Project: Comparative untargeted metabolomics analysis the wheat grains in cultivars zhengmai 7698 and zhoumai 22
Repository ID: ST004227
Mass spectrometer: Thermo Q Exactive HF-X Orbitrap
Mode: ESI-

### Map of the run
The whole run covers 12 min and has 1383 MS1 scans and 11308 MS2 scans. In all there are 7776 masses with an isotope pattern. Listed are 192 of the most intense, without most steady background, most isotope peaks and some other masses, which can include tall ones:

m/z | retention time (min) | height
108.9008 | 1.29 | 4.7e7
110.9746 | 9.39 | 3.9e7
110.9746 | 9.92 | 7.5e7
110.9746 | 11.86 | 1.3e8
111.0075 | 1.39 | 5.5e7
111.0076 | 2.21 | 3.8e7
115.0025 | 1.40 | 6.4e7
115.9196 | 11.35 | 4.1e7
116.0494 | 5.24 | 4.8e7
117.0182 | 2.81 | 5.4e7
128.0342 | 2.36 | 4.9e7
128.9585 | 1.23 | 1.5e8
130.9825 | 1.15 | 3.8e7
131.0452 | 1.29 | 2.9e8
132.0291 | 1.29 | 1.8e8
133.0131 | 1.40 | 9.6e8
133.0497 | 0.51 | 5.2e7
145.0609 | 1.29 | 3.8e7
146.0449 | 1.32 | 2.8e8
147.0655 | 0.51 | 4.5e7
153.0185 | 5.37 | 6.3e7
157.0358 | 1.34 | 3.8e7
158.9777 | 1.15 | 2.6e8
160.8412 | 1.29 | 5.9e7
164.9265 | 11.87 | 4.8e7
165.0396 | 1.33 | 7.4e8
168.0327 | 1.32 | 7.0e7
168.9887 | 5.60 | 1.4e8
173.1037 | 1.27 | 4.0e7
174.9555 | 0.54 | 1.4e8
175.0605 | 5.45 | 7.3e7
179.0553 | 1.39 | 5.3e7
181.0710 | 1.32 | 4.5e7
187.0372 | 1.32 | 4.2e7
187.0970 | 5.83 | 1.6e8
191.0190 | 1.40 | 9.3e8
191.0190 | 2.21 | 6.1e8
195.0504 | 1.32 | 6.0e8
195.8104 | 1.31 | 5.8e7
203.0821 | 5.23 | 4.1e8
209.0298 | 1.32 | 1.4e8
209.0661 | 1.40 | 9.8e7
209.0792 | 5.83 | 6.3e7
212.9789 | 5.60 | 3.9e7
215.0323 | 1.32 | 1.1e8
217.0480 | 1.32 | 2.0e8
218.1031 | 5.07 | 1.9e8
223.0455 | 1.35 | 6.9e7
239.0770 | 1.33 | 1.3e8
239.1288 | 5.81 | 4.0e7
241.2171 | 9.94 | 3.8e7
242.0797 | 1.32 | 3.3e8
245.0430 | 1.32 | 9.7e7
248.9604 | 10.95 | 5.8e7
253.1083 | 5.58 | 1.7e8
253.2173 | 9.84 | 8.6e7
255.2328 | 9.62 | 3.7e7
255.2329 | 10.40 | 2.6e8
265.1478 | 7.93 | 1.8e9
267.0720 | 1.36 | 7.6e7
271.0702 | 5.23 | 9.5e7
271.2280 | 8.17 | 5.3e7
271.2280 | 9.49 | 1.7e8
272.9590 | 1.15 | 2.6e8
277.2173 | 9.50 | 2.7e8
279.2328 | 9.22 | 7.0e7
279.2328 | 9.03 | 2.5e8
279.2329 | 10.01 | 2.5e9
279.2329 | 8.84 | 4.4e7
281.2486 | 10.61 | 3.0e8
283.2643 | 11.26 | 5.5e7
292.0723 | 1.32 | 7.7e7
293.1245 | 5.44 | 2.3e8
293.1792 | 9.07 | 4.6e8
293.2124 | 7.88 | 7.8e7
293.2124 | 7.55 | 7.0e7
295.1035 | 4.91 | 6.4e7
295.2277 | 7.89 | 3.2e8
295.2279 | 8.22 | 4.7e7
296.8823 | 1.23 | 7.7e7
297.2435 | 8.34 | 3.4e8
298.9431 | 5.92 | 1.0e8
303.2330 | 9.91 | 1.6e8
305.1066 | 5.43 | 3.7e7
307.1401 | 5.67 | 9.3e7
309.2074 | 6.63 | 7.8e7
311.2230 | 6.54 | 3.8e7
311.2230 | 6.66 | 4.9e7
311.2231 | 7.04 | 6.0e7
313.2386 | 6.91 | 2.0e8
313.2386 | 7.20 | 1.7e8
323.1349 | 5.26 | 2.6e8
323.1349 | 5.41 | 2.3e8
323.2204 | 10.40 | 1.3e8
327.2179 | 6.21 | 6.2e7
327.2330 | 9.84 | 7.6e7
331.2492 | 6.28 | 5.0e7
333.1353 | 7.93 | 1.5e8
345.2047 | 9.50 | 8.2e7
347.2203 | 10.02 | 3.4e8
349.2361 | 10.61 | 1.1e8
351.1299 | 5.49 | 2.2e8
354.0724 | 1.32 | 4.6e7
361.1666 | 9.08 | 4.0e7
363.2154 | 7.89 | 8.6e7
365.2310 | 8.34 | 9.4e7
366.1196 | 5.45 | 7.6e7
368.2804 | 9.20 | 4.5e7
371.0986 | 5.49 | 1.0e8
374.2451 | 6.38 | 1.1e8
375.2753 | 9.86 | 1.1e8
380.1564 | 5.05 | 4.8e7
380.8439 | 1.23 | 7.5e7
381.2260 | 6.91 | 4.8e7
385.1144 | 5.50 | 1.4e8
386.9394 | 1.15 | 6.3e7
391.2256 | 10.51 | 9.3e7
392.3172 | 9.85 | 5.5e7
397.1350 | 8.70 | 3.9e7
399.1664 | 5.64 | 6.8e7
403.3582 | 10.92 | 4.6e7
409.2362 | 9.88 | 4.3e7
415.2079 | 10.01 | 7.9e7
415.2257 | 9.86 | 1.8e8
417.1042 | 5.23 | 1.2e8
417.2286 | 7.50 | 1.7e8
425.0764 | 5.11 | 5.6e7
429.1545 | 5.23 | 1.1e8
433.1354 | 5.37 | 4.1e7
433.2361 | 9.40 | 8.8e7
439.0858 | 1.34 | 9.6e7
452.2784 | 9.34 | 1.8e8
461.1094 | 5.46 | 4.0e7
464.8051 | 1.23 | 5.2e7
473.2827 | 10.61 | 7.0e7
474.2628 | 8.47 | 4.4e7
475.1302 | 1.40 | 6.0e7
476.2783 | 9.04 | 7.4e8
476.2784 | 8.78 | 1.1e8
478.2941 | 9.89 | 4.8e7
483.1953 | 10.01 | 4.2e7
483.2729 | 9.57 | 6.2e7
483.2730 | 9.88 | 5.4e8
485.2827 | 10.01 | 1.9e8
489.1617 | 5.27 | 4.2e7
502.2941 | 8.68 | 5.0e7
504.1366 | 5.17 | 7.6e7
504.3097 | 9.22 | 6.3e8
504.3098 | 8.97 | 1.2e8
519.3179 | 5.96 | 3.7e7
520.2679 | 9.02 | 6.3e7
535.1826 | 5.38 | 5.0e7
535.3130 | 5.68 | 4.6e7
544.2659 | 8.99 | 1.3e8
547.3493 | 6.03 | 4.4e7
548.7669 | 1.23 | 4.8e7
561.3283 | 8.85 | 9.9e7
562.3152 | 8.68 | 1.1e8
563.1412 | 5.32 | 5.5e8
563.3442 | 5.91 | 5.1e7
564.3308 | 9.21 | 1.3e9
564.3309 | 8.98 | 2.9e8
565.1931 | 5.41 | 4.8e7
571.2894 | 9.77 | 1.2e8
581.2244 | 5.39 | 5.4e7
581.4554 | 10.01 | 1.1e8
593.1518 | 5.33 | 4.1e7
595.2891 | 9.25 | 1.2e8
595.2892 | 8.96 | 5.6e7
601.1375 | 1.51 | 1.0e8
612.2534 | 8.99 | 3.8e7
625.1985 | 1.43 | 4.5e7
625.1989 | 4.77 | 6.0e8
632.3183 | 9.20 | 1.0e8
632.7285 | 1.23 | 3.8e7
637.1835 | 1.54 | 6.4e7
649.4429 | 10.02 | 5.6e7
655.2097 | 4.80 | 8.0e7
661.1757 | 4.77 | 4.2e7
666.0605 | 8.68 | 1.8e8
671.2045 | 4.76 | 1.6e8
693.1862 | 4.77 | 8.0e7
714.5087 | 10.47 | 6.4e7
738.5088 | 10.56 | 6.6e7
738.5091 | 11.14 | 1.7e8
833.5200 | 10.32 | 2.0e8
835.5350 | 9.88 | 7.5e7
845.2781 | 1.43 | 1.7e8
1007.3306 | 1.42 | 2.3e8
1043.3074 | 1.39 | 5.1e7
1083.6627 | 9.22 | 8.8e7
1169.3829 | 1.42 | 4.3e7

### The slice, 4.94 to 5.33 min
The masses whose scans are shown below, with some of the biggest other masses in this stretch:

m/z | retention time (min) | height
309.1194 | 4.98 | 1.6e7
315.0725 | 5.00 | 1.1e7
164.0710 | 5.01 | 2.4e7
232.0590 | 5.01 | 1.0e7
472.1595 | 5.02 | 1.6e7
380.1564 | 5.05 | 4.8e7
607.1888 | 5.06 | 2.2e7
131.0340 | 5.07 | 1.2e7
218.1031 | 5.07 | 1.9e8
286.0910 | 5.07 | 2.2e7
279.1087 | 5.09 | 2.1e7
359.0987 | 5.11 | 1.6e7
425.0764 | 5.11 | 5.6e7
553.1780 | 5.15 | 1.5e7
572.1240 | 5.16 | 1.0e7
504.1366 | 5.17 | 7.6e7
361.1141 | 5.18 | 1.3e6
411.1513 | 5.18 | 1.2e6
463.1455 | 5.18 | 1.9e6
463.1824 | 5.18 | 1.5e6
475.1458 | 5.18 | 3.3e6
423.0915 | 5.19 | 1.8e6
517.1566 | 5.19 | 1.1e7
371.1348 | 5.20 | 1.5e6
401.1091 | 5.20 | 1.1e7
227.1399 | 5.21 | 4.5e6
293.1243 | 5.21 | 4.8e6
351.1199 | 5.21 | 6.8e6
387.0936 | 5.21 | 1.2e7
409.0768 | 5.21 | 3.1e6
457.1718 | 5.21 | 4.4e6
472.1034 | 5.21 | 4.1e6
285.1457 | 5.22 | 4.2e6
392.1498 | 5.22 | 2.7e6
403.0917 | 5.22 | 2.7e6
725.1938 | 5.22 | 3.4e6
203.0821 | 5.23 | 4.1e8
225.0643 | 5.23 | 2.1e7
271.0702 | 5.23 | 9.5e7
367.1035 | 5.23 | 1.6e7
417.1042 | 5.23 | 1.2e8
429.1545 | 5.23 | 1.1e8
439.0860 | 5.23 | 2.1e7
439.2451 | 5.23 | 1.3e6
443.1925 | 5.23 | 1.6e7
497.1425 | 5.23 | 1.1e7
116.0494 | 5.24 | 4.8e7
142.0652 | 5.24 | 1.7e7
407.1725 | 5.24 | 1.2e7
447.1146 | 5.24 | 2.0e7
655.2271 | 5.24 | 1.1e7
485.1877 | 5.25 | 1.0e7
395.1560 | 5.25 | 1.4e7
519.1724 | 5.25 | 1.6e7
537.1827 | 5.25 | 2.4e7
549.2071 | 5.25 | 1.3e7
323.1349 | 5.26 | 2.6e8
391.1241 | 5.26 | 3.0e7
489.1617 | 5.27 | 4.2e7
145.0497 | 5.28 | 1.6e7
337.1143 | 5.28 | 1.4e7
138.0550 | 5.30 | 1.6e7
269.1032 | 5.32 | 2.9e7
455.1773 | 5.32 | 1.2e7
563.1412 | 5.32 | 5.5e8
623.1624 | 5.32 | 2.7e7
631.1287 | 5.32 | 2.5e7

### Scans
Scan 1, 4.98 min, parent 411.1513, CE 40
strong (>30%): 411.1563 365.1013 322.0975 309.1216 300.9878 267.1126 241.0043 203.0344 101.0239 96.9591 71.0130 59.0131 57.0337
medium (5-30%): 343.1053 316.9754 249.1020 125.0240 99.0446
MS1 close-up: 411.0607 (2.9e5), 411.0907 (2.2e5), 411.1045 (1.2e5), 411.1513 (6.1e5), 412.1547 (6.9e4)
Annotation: Best ion formula, uncertain: C16H27O12-. A better scan would help confirm this. The spectrum may be mixed.

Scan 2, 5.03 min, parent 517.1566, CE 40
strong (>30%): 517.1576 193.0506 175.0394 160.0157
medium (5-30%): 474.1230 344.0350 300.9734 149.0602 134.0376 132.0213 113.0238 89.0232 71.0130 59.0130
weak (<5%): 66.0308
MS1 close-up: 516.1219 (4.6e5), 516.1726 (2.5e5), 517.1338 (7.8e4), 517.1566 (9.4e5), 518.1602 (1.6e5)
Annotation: Composition C22H29O14-; not identified further. (p = 1.00).
Peaks:
517.1576 = C22H29O14- precursor
175.0394 = C10H7O3-
149.0602 = C9H9O2-
113.0238 = C5H5O3-
89.0232 = C3H5O3-
71.0130 = C3H3O2-
59.0130 = C2H3O2-

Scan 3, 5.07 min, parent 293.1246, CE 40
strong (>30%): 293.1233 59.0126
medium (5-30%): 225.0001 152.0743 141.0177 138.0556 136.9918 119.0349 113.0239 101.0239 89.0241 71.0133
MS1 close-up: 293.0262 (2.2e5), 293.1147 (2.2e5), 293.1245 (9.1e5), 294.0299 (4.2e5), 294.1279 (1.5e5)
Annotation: Composition C12H21O8-; not identified further. (p = 1.00).
Peaks:
293.1233 = C12H21O8- precursor
141.0177 = C6H5O4-
119.0349 = C4H7O4-
113.0239 = C5H5O3-
101.0239 = C4H5O3-
89.0241 = C3H5O3-
71.0133 = C3H3O2-
59.0126 = C2H3O2-

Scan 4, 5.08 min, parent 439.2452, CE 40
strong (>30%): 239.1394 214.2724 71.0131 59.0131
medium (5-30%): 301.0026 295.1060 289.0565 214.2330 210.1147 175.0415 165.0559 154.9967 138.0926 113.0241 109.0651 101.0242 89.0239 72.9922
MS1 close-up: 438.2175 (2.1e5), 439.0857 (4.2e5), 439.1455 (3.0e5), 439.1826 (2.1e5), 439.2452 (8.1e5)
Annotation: No confident match or formula. The spectrum may be mixed.

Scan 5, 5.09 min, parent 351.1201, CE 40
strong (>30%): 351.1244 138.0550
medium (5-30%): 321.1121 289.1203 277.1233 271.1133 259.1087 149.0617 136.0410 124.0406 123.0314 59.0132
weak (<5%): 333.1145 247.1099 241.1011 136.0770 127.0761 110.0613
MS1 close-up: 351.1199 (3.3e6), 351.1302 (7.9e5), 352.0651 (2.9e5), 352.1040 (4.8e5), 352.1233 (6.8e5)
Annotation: Best ion formula, uncertain: C16H19N2O7-. (p = 0.88).
Peaks:
138.0550 = C7H8NO2-
127.0761 = C7H11O2-
124.0406 = C6H6NO2-
123.0314 = C6H5NO2-•
110.0613 = C6H8NO-
59.0132 = C2H3O2-

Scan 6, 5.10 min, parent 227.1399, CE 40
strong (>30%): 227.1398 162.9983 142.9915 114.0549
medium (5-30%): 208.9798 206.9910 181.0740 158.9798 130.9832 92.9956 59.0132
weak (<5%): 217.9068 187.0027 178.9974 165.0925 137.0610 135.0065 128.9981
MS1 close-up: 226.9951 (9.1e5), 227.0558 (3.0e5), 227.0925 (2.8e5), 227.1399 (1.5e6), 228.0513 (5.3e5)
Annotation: No annotation. The spectrum may be mixed.

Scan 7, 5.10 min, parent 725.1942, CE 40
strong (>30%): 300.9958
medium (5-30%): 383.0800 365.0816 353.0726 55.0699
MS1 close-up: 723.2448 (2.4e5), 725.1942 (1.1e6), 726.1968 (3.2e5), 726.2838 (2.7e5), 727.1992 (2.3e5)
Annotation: Best ion formula, uncertain: C32H37O19-. Much of the strong signal is not assigned to this ion.

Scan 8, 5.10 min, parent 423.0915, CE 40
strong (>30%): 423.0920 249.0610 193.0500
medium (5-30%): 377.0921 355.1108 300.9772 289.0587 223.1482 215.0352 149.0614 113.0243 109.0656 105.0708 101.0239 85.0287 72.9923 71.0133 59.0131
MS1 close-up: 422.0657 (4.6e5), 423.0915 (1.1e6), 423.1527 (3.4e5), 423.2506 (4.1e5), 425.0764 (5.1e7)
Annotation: No annotation.

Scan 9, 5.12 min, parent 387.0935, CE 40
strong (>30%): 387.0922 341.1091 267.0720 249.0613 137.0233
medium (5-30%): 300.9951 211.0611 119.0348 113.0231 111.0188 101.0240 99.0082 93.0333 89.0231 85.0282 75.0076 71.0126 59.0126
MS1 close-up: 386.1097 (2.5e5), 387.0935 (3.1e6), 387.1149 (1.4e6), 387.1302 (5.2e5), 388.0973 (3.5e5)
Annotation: Composition C16H19O11-; not identified further. (p = 0.98).
Peaks:
387.0922 = C16H19O11- precursor
137.0233 = C7H5O3-
119.0348 = C4H7O4-
113.0231 = C5H5O3-
101.0240 = C4H5O3-
99.0082 = C4H3O3-
93.0333 = C6H5O-
89.0231 = C3H5O3-
85.0282 = C4H5O2-
75.0076 = C2H3O3-
71.0126 = C3H3O2-
59.0126 = C2H3O2-

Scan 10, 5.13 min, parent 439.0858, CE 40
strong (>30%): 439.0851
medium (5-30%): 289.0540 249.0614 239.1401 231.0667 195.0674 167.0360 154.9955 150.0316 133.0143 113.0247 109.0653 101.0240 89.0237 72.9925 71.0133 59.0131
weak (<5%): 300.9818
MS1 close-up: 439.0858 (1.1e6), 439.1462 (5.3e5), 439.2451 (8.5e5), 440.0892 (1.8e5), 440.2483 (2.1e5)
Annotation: C17H20NaO12-; most likely C17H22O12 as [M+Na-2H]-. No structure assigned. This ion alone may not settle the call. (p = 0.92).
Peaks:
439.0851 = C17H20NaO12- precursor
289.0540 = C11H13O9-
154.9955 = C4H4NaO5-
150.0316 = C8H6O3-•
133.0143 = C4H5O5-
109.0653 = C7H9O-
101.0240 = C4H5O3-
89.0237 = C3H5O3-
72.9925 = C2HO3-
71.0133 = C3H3O2-
59.0131 = C2H3O2-

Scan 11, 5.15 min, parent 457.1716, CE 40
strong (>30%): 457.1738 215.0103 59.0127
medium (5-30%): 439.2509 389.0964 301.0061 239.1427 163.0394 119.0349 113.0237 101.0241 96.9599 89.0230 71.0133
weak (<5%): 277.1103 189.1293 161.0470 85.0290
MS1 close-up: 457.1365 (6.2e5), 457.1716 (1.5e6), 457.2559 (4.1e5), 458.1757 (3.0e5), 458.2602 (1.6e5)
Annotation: No annotation.

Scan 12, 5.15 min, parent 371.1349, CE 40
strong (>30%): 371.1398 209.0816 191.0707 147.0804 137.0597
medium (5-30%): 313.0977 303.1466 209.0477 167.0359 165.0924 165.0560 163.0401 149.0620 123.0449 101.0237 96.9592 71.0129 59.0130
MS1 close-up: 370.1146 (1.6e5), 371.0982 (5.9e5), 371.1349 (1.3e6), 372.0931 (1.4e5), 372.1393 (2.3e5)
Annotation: Mass differences fit C6H10O5 to 209.0816, C6H12O6 to 191.0707.

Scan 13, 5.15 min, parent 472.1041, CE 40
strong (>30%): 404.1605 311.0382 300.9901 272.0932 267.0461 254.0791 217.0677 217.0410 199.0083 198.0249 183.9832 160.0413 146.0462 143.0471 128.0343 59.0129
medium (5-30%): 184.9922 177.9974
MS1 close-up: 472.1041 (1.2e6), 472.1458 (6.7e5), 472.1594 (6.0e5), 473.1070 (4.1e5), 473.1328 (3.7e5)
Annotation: Unknown. The spectrum may be mixed.

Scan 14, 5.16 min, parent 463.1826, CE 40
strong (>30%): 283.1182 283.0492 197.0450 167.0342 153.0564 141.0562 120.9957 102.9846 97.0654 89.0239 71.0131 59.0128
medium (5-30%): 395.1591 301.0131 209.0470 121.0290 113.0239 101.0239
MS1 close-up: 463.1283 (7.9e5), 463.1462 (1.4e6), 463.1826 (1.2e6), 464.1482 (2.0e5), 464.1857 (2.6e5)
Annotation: Best ion formula, uncertain: C20H31O12-. The spectrum may be mixed.

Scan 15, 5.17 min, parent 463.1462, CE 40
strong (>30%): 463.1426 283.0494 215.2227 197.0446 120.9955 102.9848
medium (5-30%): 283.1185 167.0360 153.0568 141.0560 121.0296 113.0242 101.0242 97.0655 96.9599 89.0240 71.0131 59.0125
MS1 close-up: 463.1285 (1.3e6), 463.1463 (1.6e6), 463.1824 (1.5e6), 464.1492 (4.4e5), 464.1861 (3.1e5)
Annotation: Best ion formula, uncertain: C19H27O13-. The spectrum may be mixed.

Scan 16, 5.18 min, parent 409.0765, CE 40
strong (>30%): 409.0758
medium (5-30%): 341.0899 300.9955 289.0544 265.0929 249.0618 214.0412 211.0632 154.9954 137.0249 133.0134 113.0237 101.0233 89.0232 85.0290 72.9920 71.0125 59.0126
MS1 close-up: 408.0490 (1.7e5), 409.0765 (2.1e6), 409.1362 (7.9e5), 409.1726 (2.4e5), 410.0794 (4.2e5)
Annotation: Appears at about the same time as scan 9, and together they fit one molecule, C15H18O9, as [M+HCOO]- there and [M-H+HCOONa]- here. Going by this scan only: No annotation.

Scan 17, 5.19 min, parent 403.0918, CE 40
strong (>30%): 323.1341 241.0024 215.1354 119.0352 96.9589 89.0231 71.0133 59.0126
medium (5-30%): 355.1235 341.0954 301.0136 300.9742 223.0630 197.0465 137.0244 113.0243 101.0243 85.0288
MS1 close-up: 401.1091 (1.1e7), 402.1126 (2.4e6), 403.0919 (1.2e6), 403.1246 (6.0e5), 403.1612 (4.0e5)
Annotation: Mass differences fit SO3 to 323.1341. The spectrum may be mixed.

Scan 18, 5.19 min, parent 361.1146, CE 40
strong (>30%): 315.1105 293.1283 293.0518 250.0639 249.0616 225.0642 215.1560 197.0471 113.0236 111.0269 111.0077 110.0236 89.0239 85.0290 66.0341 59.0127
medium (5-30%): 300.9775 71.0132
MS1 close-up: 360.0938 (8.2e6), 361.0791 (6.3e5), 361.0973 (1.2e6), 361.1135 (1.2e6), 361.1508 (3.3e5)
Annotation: Best ion formula, uncertain: C15H21O10-. The spectrum may be mixed.

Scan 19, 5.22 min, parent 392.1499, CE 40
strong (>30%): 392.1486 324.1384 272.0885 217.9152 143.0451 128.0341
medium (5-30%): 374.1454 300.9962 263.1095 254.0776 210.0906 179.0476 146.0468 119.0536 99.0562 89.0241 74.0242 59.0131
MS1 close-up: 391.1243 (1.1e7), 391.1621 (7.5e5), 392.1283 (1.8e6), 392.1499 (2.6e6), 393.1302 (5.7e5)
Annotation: C15H26N3O7S-; most likely C15H27N3O7S as [M-H]-. No structure assigned. (p = 0.94). Likely class: Carboxylic acids and derivatives.
Ranked candidates for C15H27N3O7S [M-H]-:
0.17 CC(C)(CCO)SCC(NC(=O)CCC(N)C(=O)O)C(=O)NCC(=O)O
0.83 other
Peaks:
392.1486 = C15H26N3O7S- precursor
272.0885 = C12H16O7-•
254.0776 = C10H12N3O5-
146.0468 = C8H6N2O-•
143.0451 = C5H7N2O3-
128.0341 = C5H6NO3-
119.0536 = C5H11OS-
99.0562 = C4H7N2O-
89.0241 = C3H5O3-
74.0242 = C2H4NO2-
59.0131 = C2H3O2-

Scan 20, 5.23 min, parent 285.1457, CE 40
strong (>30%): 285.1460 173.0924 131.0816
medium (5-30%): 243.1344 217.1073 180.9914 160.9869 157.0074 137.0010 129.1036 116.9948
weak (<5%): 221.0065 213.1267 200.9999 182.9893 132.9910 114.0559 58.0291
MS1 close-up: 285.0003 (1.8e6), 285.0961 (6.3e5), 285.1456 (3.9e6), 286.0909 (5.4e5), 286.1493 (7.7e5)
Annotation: Mass differences fit C2H2O to 243.1344. Ranked ion formulas (unconfirmed): C13H21N2O5- 0.46.

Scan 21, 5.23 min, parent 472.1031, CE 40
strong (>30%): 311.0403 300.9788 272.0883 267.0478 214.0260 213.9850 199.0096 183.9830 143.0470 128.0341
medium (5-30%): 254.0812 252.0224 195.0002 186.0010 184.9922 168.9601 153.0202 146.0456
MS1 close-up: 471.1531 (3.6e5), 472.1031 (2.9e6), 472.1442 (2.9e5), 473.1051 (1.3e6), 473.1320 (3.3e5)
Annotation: Unknown.

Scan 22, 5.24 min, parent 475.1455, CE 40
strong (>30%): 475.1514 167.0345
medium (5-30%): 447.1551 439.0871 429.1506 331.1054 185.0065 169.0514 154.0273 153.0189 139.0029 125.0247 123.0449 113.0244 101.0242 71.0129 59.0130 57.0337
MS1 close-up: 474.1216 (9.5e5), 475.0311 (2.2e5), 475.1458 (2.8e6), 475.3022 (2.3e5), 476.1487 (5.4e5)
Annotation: No confident match or formula.

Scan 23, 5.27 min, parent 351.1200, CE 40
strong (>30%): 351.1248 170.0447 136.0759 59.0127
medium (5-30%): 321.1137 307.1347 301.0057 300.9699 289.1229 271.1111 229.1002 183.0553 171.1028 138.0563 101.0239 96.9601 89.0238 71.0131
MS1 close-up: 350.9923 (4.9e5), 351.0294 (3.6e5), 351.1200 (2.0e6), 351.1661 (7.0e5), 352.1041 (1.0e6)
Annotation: Not annotated.

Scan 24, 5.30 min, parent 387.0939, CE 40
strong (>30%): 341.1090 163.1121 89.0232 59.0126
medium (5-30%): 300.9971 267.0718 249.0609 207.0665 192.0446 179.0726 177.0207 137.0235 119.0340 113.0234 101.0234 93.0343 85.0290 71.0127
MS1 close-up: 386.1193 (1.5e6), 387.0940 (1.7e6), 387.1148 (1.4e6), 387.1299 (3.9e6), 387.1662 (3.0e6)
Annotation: Best ion formula, uncertain: C16H19O11-. (p = 0.64) The spectrum may be mixed.
Peaks:
249.0609 = C9H13O8-
163.1121 = C11H15O-
137.0235 = C7H5O3-
119.0340 = C4H7O4-
113.0234 = C5H5O3-
101.0234 = C4H5O3-
93.0343 = C6H5O-
89.0232 = C3H5O3-
85.0290 = C4H5O2-
71.0127 = C3H3O2-
59.0126 = C2H3O2-

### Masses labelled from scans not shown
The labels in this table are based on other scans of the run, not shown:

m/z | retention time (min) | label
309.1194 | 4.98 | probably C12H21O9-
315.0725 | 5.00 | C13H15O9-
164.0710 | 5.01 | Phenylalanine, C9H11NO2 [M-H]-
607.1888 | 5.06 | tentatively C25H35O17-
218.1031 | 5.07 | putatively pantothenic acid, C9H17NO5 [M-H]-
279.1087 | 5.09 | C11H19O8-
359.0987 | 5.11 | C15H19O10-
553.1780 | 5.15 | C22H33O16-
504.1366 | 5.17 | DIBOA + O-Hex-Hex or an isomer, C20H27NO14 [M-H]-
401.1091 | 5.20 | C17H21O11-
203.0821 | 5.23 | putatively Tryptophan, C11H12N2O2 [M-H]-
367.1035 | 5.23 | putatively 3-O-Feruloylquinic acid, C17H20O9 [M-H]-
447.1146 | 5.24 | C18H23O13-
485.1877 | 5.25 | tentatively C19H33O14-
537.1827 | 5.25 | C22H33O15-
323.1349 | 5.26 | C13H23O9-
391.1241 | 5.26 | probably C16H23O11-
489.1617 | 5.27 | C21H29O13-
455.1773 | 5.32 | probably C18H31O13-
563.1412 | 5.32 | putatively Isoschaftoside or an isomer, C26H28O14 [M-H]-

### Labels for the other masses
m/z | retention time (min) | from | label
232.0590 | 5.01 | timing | probably [M-H+HCOONa]- of the molecule that gives 164.0710 (Phenylalanine)
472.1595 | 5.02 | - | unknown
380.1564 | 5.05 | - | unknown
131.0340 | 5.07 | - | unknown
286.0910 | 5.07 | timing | probably [M-H+HCOONa]- of the molecule that gives 218.1031 (putatively pantothenic acid)
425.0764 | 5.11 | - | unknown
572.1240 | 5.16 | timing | probably [M-H+HCOONa]- of the molecule that gives 504.1366 (DIBOA + O-Hex-Hex or an isomer)
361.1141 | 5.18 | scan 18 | tentatively C15H21O10- (the spectrum may be mixed)
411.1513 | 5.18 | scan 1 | tentatively C16H27O12- (the spectrum may be mixed)
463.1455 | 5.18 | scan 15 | tentatively C19H27O13- (the spectrum may be mixed)
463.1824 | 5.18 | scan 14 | tentatively C20H31O12- (the spectrum may be mixed)
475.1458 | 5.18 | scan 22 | unknown
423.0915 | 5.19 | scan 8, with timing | probably [M-H+CH3COONa]- of the molecule that gives 387.0936 (C15H18O9)
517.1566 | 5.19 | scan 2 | C22H29O14-
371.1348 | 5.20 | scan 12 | unknown
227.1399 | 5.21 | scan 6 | unknown
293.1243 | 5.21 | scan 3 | C12H21O8-
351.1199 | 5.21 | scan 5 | tentatively C16H19N2O7-
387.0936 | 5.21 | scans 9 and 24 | C16H19O11-, which with 409.0768 and 423.0915 fits [M+HCOO]- of C15H18O9
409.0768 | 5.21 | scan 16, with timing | probably [M-H+HCOONa]- of the molecule that gives 387.0936 (C15H18O9)
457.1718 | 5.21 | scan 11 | unknown
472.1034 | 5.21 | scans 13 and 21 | unknown
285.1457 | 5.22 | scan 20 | unknown
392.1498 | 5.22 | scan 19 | probably C15H27N3O7S [M-H]-
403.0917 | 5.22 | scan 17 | unknown
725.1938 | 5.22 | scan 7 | tentatively C32H37O19- (the spectrum may be mixed)
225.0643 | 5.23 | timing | probably [M+Na-2H]- of the molecule that gives 203.0821 (putatively Tryptophan)
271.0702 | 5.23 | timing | probably [M-H+HCOONa]- of the molecule that gives 203.0821 (putatively Tryptophan)
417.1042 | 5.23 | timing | probably [M-H]- of the molecule that gives 439.0860 (C17H22O12)
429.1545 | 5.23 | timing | probably [2M+Na-2H]- of the molecule that gives 203.0821 (putatively Tryptophan)
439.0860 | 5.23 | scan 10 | probably C17H22O12 [M+Na-2H]-
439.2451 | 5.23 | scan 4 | unknown
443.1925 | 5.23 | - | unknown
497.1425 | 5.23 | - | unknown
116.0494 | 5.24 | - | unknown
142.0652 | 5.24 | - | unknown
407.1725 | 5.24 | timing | probably [2M-H]- of the molecule that gives 203.0821 (putatively Tryptophan)
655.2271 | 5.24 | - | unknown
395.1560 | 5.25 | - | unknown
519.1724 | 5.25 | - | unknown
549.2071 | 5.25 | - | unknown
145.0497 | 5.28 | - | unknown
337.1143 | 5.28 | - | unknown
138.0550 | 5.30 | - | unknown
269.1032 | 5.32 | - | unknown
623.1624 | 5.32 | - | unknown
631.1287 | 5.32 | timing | probably [M-H+HCOONa]- of the molecule that gives 563.1412 (putatively Isoschaftoside or an isomer)

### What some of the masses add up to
- At 5.01 min, 2 masses probably come from one molecule, Phenylalanine (C9H11NO2): 164.0710 [M-H]- and 232.0590 [M-H+HCOONa]-.
- At 5.07 min, 2 masses probably come from one molecule, putatively pantothenic acid (C9H17NO5): 218.1031 [M-H]- and 286.0910 [M-H+HCOONa]-.
- At 5.17 min, 2 masses probably come from one molecule, DIBOA + O-Hex-Hex or an isomer (C20H27NO14): 504.1366 [M-H]- and 572.1240 [M-H+HCOONa]-.
- At 5.21 min, 3 masses probably come from one molecule, C15H18O9: 387.0936 [M+HCOO]-, 409.0768 [M-H+HCOONa]- and 423.0915 [M-H+CH3COONa]-.
- At 5.23 min, 5 masses probably come from one molecule, putatively Tryptophan (C11H12N2O2): 203.0821 [M-H]-, 225.0643 [M+Na-2H]-, 271.0702 [M-H+HCOONa]-, 407.1725 [2M-H]- and 429.1545 [2M+Na-2H]-.
- At 5.23 min, 2 masses probably come from one molecule, C17H22O12: 439.0860 [M+Na-2H]- and 417.1042 [M-H]-.
- At 5.32 min, 2 masses probably come from one molecule, putatively Isoschaftoside or an isomer (C26H28O14): 563.1412 [M-H]- and 631.1287 [M-H+HCOONa]-.